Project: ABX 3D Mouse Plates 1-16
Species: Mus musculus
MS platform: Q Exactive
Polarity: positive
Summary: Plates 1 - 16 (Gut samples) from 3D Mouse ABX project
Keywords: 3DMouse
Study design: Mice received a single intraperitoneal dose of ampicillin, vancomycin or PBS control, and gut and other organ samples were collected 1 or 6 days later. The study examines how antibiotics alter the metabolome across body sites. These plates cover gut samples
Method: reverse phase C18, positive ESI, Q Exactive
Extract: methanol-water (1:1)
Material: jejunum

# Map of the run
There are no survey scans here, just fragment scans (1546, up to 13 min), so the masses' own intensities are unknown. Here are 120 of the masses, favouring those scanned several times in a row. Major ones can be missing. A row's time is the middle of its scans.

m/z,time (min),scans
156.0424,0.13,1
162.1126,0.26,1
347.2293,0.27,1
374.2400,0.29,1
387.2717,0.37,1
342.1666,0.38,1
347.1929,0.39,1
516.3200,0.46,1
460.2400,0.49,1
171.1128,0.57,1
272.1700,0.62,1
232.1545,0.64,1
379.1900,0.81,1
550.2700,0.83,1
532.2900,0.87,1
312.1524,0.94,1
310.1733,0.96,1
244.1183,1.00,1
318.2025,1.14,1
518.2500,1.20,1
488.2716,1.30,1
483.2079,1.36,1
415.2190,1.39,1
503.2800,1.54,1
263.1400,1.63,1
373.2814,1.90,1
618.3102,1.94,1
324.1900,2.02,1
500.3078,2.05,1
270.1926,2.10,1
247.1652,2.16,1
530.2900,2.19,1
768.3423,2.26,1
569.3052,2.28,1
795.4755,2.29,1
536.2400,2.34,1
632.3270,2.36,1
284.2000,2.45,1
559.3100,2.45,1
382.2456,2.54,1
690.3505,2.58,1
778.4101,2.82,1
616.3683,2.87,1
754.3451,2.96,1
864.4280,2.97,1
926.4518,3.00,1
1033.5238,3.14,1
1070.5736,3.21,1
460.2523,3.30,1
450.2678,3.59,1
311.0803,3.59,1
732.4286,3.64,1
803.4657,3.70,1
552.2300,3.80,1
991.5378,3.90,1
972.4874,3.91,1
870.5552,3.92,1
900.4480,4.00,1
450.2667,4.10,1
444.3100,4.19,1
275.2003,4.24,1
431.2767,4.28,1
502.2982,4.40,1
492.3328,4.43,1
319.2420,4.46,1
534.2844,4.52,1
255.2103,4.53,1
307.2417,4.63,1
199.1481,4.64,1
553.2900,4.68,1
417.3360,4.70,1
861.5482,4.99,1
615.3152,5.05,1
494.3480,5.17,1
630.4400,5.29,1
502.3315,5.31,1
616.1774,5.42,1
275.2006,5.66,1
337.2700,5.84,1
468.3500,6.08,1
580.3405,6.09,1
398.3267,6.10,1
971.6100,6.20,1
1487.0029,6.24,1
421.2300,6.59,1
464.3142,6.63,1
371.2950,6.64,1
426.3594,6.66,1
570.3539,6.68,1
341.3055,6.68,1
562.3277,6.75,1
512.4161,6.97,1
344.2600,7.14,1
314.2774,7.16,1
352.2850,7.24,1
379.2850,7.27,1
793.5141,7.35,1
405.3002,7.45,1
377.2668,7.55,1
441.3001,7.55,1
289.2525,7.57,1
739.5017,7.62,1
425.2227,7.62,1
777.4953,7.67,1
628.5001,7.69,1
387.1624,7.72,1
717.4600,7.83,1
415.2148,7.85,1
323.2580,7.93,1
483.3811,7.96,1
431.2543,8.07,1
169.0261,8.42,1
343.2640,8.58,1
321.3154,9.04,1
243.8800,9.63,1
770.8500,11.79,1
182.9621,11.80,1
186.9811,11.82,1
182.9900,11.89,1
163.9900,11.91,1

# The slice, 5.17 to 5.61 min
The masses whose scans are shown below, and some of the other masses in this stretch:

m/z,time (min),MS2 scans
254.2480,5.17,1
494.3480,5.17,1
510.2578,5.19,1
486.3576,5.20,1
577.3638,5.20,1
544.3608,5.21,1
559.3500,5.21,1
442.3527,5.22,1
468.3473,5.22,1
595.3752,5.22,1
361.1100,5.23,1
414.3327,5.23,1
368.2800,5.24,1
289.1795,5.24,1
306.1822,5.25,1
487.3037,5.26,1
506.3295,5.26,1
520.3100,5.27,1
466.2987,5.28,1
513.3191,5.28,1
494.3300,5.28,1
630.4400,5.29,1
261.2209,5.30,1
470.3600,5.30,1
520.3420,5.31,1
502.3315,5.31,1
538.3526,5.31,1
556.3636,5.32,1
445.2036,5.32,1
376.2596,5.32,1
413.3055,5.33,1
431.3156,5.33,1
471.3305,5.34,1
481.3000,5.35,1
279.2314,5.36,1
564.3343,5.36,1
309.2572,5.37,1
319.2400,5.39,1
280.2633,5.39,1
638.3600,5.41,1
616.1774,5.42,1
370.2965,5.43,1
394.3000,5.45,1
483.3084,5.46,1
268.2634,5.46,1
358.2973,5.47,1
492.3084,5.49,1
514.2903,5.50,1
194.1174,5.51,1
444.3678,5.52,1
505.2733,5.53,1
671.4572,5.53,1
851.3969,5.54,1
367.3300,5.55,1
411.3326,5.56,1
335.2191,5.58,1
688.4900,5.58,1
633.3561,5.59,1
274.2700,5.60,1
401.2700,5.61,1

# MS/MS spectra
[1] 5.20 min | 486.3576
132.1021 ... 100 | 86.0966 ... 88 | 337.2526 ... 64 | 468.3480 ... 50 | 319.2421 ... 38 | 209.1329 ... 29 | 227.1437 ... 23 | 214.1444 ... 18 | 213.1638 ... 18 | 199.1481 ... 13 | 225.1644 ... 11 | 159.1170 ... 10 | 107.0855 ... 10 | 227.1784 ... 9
[M+H-2H2O]+ of C30H51NO6; probably Leucocholic acid, CC(C)CC(NC(=O)CCC(C)C1CCC2C3C(O)CC4CC(O)CCC4(C)C3CC(O)C12C)C(=O)O or a near isomer. Estimated probability 0.86. Class: Steroids and steroid derivatives.
Peaks: 468.3480 C30H46NO3+ (H2O lost); 337.2526 C24H33O+; 227.1437 C16H19O+; 225.1644 C17H21+; 214.1444 C11H20NO3+; 213.1638 C16H21+; 209.1329 C16H17+; 199.1481 C15H19+; 159.1170 C12H15+; 132.1021 C6H14NO2+; 107.0855 C8H11+; 86.0966 C5H12N+
Ranked candidates for C30H51NO6 [M+H-2H2O]+: Leucocholic acid, CC(C)CC(NC(=O)CCC(C)C1CCC2C3C(O)CC4CC(O)CCC4(C)C3CC(O)C12C)C(=O)O (0.47); Ile-CA, CCC(C)C(NC(=O)CCC(C)C1CCC2C3C(O)CC4CC(O)CCC4(C)C3CC(O)C12C)C(=O)O (0.21); not listed (0.32)

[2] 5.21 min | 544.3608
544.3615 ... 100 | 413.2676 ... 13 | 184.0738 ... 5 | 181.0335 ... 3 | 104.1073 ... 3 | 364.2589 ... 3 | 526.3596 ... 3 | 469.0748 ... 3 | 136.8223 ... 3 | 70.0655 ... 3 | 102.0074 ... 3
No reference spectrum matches. No confident formula. Low-mass fragments fit 104.1073 C5H14NO+, 70.0655 C4H8N+.

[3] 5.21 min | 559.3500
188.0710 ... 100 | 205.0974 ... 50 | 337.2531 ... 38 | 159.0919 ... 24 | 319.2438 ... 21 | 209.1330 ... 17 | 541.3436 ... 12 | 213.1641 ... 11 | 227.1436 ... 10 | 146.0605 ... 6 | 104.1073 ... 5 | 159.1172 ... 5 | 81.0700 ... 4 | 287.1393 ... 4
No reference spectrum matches. Ranked ion formulas (unconfirmed): C28H52N2O7P+ 0.40. Low-mass fragments fit 159.0919 C10H11N2+, 104.1073 C5H14NO+.

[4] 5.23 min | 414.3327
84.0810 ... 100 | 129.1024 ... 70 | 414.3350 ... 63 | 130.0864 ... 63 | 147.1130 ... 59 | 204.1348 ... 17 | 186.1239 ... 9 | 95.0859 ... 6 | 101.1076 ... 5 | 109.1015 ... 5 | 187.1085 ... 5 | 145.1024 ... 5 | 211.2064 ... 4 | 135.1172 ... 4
C22H44N3O4+; most likely C22H43N3O4 as [M+H]+. No structure assigned. This scan alone may not settle the call. Estimated probability 0.90.
Peaks: 414.3350 C22H44N3O4+ (precursor); 211.2064 C14H27O+; 204.1348 C8H18N3O3+; 187.1085 C8H15N2O3+; 186.1239 C8H16N3O2+; 147.1130 C6H15N2O2+; 130.0864 C6H12NO2+; 109.1015 C8H13+; 101.1076 C5H13N2+; 95.0859 C7H11+; 84.0810 C5H10N+
Ranked candidates for C22H43N3O4 [M+H]+: CCCCCCCCCCCCCC(=O)NCC(=O)NC(CCCCN)C(=O)O (in silico) (0.19); not listed (0.81)

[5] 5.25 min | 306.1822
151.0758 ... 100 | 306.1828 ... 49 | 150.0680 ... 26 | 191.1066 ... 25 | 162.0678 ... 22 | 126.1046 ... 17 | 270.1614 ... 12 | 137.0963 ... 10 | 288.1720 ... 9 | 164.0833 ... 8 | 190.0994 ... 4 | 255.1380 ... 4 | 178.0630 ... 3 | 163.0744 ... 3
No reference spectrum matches. Ranked ion formulas (unconfirmed): C16H24N3O3+ 0.59. Top candidate: [M+H]+ of C16H23N3O3. If C16H24N3O3+: fragment formulas: 288.1720 C16H22N3O2+, 270.1614 C16H20N3O+, 191.1066 C12H15O2+, 151.0758 C9H11O2+, 137.0963 C9H13O+. Neutral losses: 2 H2O to 270.1614.

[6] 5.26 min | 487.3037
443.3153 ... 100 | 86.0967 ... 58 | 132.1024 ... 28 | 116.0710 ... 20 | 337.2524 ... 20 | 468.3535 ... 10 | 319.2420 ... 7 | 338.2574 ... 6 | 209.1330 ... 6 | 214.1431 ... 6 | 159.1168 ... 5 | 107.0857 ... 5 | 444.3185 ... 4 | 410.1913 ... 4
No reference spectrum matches. No confident formula. Neutral losses: CO2 to 443.3153. Low-mass fragments fit 159.1168 C12H15+, 132.1024 C6H14NO2+, 116.0710 C5H10NO2+, 86.0967 C5H12N+.

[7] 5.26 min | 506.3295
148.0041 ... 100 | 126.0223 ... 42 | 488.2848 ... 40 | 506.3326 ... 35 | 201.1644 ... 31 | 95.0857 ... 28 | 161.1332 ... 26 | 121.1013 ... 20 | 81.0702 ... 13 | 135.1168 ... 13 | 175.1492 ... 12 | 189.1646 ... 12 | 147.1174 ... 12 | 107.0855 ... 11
C29H48NO4S+; most likely C29H51NO6S as [M+H-2H2O]+. No structure assigned. Estimated probability 0.82. Class: Steroids and steroid derivatives. This scan alone may not settle the call.
Peaks: 506.3326 C29H48NO4S+ (precursor); 201.1644 C15H21+; 189.1646 C14H21+; 175.1492 C13H19+; 161.1332 C12H17+; 147.1174 C11H15+; 135.1168 C10H15+; 126.0223 C2H8NO3S+; 121.1013 C9H13+; 107.0855 C8H11+; 95.0857 C7H11+; 81.0702 C6H9+
Ranked candidates for C29H51NO6S [M+H-2H2O]+: 3alpha,7alpha-dihydroxy-5beta-cholestan-26-oyl taurine, CC(CCCC(C)C1CCC2C3C(O)CC4CC(O)CCC4(C)C3CCC12C)C(=O)NCCS(=O)(=O)O (0.39); not listed (0.61)

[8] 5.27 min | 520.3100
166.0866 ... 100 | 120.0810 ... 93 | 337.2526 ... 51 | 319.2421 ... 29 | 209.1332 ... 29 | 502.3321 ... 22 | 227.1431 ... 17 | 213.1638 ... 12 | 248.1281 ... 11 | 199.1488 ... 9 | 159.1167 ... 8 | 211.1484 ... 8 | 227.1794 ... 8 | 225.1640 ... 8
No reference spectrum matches. Ranked ion formulas (unconfirmed): C29H46NO5S+ 0.69; C25H46NO10+ 0.09. If C29H46NO5S+: fragment formulas: 337.2526 C24H33O+, 319.2421 C24H31+, 248.1281 C14H18NO3+, 227.1794 C17H23+, 227.1431 C16H19O+, 225.1640 C17H21+, 213.1638 C16H21+, 211.1484 C16H19+, 209.1332 C16H17+, 199.1488 C15H19+, 166.0866 C9H12NO2+, 159.1167 C12H15+, 120.0810 C8H10N+.

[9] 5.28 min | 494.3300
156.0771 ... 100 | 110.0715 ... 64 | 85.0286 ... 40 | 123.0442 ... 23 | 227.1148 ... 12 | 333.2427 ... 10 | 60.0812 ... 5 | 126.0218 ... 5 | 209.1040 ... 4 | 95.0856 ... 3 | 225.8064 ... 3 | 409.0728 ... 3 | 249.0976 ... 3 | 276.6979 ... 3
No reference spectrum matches. No confident formula. Low-mass fragments fit 156.0771 C6H10N3O2+, 123.0442 C7H7O2+, 110.0715 C5H8N3+, 85.0286 C4H5O2+, 60.0812 C3H10N+.

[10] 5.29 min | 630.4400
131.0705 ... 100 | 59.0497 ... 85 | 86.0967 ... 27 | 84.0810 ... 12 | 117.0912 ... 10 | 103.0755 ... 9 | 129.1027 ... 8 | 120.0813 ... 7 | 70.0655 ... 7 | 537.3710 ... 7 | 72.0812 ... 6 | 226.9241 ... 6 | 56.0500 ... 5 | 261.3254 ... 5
Best ion formula, uncertain: C30H64NO12+. Estimated probability 0.57.
Peaks: 131.0705 C6H11O3+; 117.0912 C6H13O2+; 103.0755 C5H11O2+; 59.0497 C3H7O+

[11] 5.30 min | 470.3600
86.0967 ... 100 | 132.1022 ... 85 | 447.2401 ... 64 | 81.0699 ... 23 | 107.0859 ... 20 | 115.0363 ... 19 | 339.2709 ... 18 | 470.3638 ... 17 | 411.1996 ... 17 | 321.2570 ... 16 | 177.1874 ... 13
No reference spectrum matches. No confident formula. Low-mass fragments fit 132.1022 C6H14NO2+, 107.0859 C8H11+, 86.0967 C5H12N+, 81.0699 C6H9+.

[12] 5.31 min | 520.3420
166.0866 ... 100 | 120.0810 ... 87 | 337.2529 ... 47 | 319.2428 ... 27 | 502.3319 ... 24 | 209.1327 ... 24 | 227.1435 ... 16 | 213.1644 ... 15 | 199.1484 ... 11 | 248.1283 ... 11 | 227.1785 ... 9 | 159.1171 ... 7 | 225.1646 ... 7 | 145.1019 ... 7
[M+H-2H2O]+ of C33H49NO6, probably Phe-CA, CC(CCC(=O)NC(Cc1ccccc1)C(=O)O)C1CCC2C3C(O)CC4CC(O)CCC4(C)C3CC(O)C12C. Estimated probability 0.86.
Peaks: 502.3319 C33H44NO3+ (H2O lost); 337.2529 C24H33O+; 319.2428 C24H31+; 248.1283 C14H18NO3+; 227.1435 C16H19O+; 225.1646 C17H21+; 213.1644 C16H21+; 209.1327 C16H17+; 199.1484 C15H19+; 166.0866 C9H12NO2+; 159.1171 C12H15+; 145.1019 C11H13+; 120.0810 C8H10N+ phenylalanine immonium
Ranked candidates for C33H49NO6 [M+H-2H2O]+: Phe-CA, CC(CCC(=O)NC(Cc1ccccc1)C(=O)O)C1CCC2C3C(O)CC4CC(O)CCC4(C)C3CC(O)C12C (0.86); not listed (0.14)

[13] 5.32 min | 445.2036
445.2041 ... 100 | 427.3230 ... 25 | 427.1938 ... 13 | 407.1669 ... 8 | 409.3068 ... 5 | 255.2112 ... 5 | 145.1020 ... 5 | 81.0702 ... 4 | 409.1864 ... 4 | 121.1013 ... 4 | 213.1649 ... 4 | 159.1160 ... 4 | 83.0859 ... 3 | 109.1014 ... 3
Best ion formula, uncertain: C28H30ClN2O+. This scan alone may not settle the call.

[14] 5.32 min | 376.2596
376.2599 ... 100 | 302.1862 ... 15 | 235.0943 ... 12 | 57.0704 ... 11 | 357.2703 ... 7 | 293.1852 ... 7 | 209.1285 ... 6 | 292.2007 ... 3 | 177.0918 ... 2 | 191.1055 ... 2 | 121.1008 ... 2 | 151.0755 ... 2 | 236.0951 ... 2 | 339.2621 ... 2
[M+H]+ of C21H33N3O3; best candidate, uncertain: CC(C)(C)C(=O)Nc1cc(NC(=O)C(C)(C)C)cc(NC(=O)C(C)(C)C)c1. Estimated probability 0.70.
Peaks: 376.2599 C21H34N3O3+ (precursor); 302.1862 C17H24N3O2+ (C4H10O lost); 293.1852 C16H25N2O3+ (C5H9N lost); 209.1285 C11H17N2O2+; 191.1055 C10H13N3O+•; 177.0918 C11H13O2+; 151.0755 C9H11O2+; 121.1008 C9H13+; 57.0704 C4H9+
Ranked candidates for C21H33N3O3 [M+H]+: CC(C)(C)C(=O)Nc1cc(NC(=O)C(C)(C)C)cc(NC(=O)C(C)(C)C)c1 (0.70); not listed (0.30)

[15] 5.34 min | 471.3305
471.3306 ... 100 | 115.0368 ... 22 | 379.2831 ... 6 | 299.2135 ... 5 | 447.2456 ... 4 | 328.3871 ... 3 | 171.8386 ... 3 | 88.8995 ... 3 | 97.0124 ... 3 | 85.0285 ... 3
Best ion formula, uncertain: C24H48NaO7+. This scan alone may not settle the call. Estimated probability 0.73.
Peaks: 471.3306 C24H48NaO7+ (precursor); 379.2831 C21H40NaO4+ (C3H8O3 lost); 115.0368 C3H8NaO3+; 85.0285 C4H5O2+

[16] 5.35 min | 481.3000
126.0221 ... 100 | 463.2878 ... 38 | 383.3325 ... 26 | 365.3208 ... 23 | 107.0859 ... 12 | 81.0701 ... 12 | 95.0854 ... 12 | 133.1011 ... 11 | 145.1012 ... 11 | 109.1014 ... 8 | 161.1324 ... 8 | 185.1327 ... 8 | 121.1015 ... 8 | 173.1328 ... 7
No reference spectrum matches. Ranked ion formulas (unconfirmed): C28H41N4OS+ 0.22. Low-mass fragments fit 173.1328 C13H17+, 161.1324 C12H17+, 145.1012 C11H13+, 133.1011 C10H13+, 121.1015 C9H13+, 109.1014 C8H13+, 107.0859 C8H11+, 95.0854 C7H11+, 81.0701 C6H9+.

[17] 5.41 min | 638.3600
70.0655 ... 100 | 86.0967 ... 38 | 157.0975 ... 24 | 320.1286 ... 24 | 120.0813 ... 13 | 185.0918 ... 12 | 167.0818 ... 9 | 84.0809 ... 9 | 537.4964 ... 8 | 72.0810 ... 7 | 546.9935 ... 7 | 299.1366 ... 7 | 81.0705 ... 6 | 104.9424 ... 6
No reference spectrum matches. No confident formula. Low-mass fragments fit 167.0818 C8H11N2O2+, 157.0975 C7H13N2O2+, 120.0813 C8H10N+, 86.0967 C5H12N+, 84.0809 C5H10N+, 81.0705 C6H9+, 72.0810 C4H10N+, 70.0655 C4H8N+.

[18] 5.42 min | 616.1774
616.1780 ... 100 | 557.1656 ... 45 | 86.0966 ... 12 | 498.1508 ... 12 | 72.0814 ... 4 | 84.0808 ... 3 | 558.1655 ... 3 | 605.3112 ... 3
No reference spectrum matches. Ranked ion formulas (unconfirmed): C28H30N3O13+ 0.34. Low-mass fragments fit 86.0966 C5H12N+, 84.0808 C5H10N+, 72.0814 C4H10N+.

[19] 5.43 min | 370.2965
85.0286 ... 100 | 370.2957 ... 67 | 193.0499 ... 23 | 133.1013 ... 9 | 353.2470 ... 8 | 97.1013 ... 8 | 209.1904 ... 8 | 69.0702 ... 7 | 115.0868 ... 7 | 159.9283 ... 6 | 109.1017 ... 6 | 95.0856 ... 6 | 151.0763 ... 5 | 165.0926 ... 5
Best ion formula, uncertain: C21H40NO4+. Estimated probability 0.56.
Peaks: 370.2957 C21H40NO4+ (precursor); 209.1904 C14H25O+; 151.0763 C9H11O2+; 133.1013 C10H13+; 109.1017 C8H13+; 97.1013 C7H13+; 95.0856 C7H11+; 85.0286 C4H5O2+; 69.0702 C5H9+

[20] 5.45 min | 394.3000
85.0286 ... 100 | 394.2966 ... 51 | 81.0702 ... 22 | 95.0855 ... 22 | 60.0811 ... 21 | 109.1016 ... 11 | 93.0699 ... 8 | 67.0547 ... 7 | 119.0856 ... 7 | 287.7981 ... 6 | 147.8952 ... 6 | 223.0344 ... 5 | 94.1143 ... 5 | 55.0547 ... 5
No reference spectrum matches. Ranked ion formulas (unconfirmed): C20H44NO4S+ 0.11. Low-mass fragments fit 119.0856 C9H11+, 109.1016 C8H13+, 95.0855 C7H11+, 93.0699 C7H9+, 85.0286 C4H5O2+, 81.0702 C6H9+, 67.0547 C5H7+, 60.0811 C3H10N+.

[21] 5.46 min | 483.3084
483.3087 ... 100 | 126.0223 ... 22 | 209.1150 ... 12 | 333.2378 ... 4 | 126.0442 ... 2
Best ion formula, uncertain: C28H44NaO5+. This scan alone may not settle the call.

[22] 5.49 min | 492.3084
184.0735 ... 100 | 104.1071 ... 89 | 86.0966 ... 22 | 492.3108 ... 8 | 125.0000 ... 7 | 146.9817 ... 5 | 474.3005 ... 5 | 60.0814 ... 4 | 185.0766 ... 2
Tentatively the lipid LPC 16:2 (C24H46NO7P, [M+H]+). Estimated probability 0.67.
Peaks: 492.3108 C24H47NO7P+ (precursor); 474.3005 C24H45NO6P+ (H2O lost); 184.0735 C5H15NO4P+; 125.0000 C2H6O4P+; 104.1071 C5H14NO+; 86.0966 C5H12N+; 60.0814 C3H10N+

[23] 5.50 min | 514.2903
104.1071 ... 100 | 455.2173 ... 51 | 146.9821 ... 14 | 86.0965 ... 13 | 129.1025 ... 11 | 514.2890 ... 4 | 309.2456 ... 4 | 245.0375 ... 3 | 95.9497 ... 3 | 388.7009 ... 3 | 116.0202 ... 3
Elutes with scan 22, and the two masses fit one molecule, C24H46NO7P, as [M+H]+ there and [M+Na]+ here. Lipid LPC 16:2 (C24H46NO7P, [M+Na]+); chains and positions are not fixed. Estimated probability 0.98.
Peaks: 514.2890 C24H46NNaO7P+ (precursor); 455.2173 C21H37NaO7P+ (C3H9N lost); 146.9821 C2H5NaO4P+; 104.1071 C5H14NO+; 86.0965 C5H12N+

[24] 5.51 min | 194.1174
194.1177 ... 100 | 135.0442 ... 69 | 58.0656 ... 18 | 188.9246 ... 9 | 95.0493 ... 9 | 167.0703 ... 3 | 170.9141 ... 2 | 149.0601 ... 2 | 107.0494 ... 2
[M]+ of C11H16NO2; best candidate, uncertain: (4-carboxyphenyl)methyl-trimethylazanium, C[N+](C)(C)Cc1ccc(C(=O)O)cc1. Estimated probability 0.56.
Peaks: 194.1177 C11H16NO2+ (precursor); 135.0442 C8H7O2+ (C3H9N lost); 95.0493 C6H7O+ (C5H9NO lost); 58.0656 C3H8N+
Ranked candidates for C11H16NO2 [M]+: (4-carboxyphenyl)methyl-trimethylazanium, C[N+](C)(C)Cc1ccc(C(=O)O)cc1 (0.56); (3-carboxyphenyl)methyl-trimethylazanium, C[N+](C)(C)Cc1cccc(C(=O)O)c1 (0.06); not listed (0.38)

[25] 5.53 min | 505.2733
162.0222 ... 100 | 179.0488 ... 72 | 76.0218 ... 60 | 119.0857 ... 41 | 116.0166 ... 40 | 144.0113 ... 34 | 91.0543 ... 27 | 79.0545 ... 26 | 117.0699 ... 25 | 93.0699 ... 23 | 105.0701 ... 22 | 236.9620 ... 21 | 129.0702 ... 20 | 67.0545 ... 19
Best ion formula, uncertain: C27H41N2O5S+. Estimated probability 0.64.
Peaks: 162.0222 C5H8NO3S+; 144.0113 C5H6NO2S+; 129.0702 C10H9+; 119.0857 C9H11+; 117.0699 C9H9+; 116.0166 C4H6NOS+; 105.0701 C8H9+; 93.0699 C7H9+; 91.0543 C7H7+; 79.0545 C6H7+; 76.0218 C2H6NS+; 67.0545 C5H7+

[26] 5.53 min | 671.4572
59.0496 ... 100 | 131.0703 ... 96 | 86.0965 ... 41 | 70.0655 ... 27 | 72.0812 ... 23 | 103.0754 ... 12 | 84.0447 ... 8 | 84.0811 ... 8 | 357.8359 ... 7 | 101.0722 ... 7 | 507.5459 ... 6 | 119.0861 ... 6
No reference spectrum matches. No confident formula. Low-mass fragments fit 131.0703 C6H11O3+, 119.0861 C9H11+, 103.0754 C5H11O2+, 86.0965 C5H12N+, 84.0811 C5H10N+, 84.0447 C4H6NO+, 72.0812 C4H10N+, 70.0655 C4H8N+, 59.0496 C3H7O+.

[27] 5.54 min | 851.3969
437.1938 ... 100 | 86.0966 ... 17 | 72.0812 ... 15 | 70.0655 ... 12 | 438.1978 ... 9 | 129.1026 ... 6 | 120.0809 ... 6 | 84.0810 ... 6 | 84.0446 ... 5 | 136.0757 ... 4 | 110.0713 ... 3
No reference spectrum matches. No confident formula. Low-mass fragments fit 120.0809 C8H10N+, 86.0966 C5H12N+, 84.0810 C5H10N+, 84.0446 C4H6NO+, 72.0812 C4H10N+, 70.0655 C4H8N+.

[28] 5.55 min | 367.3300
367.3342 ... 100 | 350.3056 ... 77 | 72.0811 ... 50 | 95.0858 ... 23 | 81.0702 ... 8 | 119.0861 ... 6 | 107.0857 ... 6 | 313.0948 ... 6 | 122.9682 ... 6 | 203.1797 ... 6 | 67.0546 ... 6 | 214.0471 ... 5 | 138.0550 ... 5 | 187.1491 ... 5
C22H43N2O2+; most likely C22H42N2O2 as [M+H]+. No structure assigned. Estimated probability 0.88.
Peaks: 367.3342 C22H43N2O2+ (precursor); 350.3056 C22H40NO2+ (NH3 lost); 187.1491 C14H19+; 138.0550 C7H8NO2+; 119.0861 C9H11+; 107.0857 C8H11+; 95.0858 C7H11+; 81.0702 C6H9+; 72.0811 C4H10N+; 67.0546 C5H7+

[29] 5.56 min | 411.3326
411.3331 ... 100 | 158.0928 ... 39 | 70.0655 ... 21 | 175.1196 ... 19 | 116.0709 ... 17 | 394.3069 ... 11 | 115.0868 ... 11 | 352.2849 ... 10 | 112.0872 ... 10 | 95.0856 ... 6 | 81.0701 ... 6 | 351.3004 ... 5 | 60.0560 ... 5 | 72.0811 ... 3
C22H43N4O3+; most likely C22H42N4O3 as [M+H]+. No structure assigned. This scan alone may not settle the call. Estimated probability 0.91.
Peaks: 411.3331 C22H43N4O3+ (precursor); 394.3069 C22H40N3O3+ (NH3 lost); 352.2849 C21H38NO3+ (CH5N3 lost); 351.3004 C21H39N2O2+ (CH4N2O lost); 175.1196 C6H15N4O2+; 158.0928 C6H12N3O2+; 116.0709 C5H10NO2+; 115.0868 C5H11N2O+; 112.0872 C5H10N3+; 95.0856 C7H11+; 81.0701 C6H9+; 72.0811 C4H10N+; 70.0655 C4H8N+

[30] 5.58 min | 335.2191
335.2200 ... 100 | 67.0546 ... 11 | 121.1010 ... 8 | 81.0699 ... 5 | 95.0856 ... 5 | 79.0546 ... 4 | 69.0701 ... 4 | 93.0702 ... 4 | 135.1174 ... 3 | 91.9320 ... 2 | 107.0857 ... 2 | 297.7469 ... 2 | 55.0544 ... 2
C18H32NaO4+; most likely C18H32O4 as [M+Na]+. No structure assigned. Estimated probability 0.72.
Peaks: 335.2200 C18H32NaO4+ (precursor); 135.1174 C10H15+; 121.1010 C9H13+; 107.0857 C8H11+; 95.0856 C7H11+; 93.0702 C7H9+; 81.0699 C6H9+; 79.0546 C6H7+; 69.0701 C5H9+; 67.0546 C5H7+; 55.0544 C4H7+

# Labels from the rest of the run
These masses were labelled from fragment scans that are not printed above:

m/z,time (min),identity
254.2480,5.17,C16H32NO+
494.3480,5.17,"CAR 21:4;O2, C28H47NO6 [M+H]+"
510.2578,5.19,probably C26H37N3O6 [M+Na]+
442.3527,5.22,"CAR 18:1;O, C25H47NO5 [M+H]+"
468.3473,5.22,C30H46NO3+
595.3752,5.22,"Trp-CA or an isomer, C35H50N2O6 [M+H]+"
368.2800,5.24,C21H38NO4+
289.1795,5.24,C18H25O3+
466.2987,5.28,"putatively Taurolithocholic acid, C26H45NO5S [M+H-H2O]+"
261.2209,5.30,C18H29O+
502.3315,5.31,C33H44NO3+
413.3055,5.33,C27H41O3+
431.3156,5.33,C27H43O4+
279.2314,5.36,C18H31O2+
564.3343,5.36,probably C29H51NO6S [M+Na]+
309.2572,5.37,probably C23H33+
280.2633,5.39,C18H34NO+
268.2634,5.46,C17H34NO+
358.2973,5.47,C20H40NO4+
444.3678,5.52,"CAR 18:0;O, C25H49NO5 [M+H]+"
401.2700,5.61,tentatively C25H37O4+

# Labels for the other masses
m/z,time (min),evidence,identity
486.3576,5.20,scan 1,"likely Leucocholic acid or an isomer, C30H51NO6 [M+H-2H2O]+"
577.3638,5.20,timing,probably [M+H-H2O]+ of the molecule that gives 595.3752 (Trp-CA or an isomer)
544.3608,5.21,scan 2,no label
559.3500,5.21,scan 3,no label
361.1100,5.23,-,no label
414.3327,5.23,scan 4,probably C22H43N3O4 [M+H]+
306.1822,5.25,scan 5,no label
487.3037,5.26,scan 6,no label
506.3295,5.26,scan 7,probably C29H51NO6S [M+H-2H2O]+
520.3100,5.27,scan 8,no label
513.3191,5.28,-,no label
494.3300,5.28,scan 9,no label
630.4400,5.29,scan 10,tentatively C30H64NO12+
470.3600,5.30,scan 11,no label
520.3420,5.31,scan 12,"likely Phe-CA, C33H49NO6 [M+H-2H2O]+"
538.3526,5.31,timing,probably [M+H-H2O]+ of the molecule that gives 520.3420 (likely Phe-CA)
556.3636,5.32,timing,probably [M+H]+ of the molecule that gives 520.3420 (likely Phe-CA)
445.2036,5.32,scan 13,tentatively C28H30ClN2O+
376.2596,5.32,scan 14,"tentatively CC(C)(C)C(=O)Nc1cc(NC(=O)C(C)(C)C)cc(NC(=O)C(C)(C)C)c1, C21H33N3O3 [M+H]+, usually a lab contaminant"
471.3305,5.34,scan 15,tentatively C24H48NaO7+
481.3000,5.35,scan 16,no label
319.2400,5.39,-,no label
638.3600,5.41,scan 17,no label
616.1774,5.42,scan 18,no label
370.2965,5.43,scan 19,tentatively C21H40NO4+
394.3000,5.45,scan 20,no label
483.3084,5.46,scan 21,tentatively C28H44NaO5+
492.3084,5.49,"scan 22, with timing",probably [M+H]+ of the molecule that gives 514.2903 (LPC 16:2)
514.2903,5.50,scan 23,"LPC 16:2, C24H46NO7P [M+Na]+"
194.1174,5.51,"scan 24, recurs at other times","tentatively (4-carboxyphenyl)methyl-trimethylazanium, C11H16NO2 [M]+, usually a lab contaminant (perhaps background, or a peak's tail)"
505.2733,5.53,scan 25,tentatively C27H41N2O5S+
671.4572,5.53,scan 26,no label
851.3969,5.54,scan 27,no label
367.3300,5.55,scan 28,probably C22H42N2O2 [M+H]+
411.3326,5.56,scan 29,probably C22H42N4O3 [M+H]+
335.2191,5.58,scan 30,probably C18H32O4 [M+Na]+
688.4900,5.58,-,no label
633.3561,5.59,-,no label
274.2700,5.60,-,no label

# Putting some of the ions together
- At 5.22 min, 2 masses probably come from one molecule, Trp-CA or an isomer (C35H50N2O6): 595.3752 [M+H]+ and 577.3638 [M+H-H2O]+.
- At 5.31 min, 3 masses probably come from one molecule, likely Phe-CA (C33H49NO6): 520.3420 [M+H-2H2O]+, 556.3636 [M+H]+ and 538.3526 [M+H-H2O]+.
- At 5.50 min, 2 masses probably come from one molecule, LPC 16:2 (C24H46NO7P): 514.2903 [M+Na]+ and 492.3084 [M+H]+.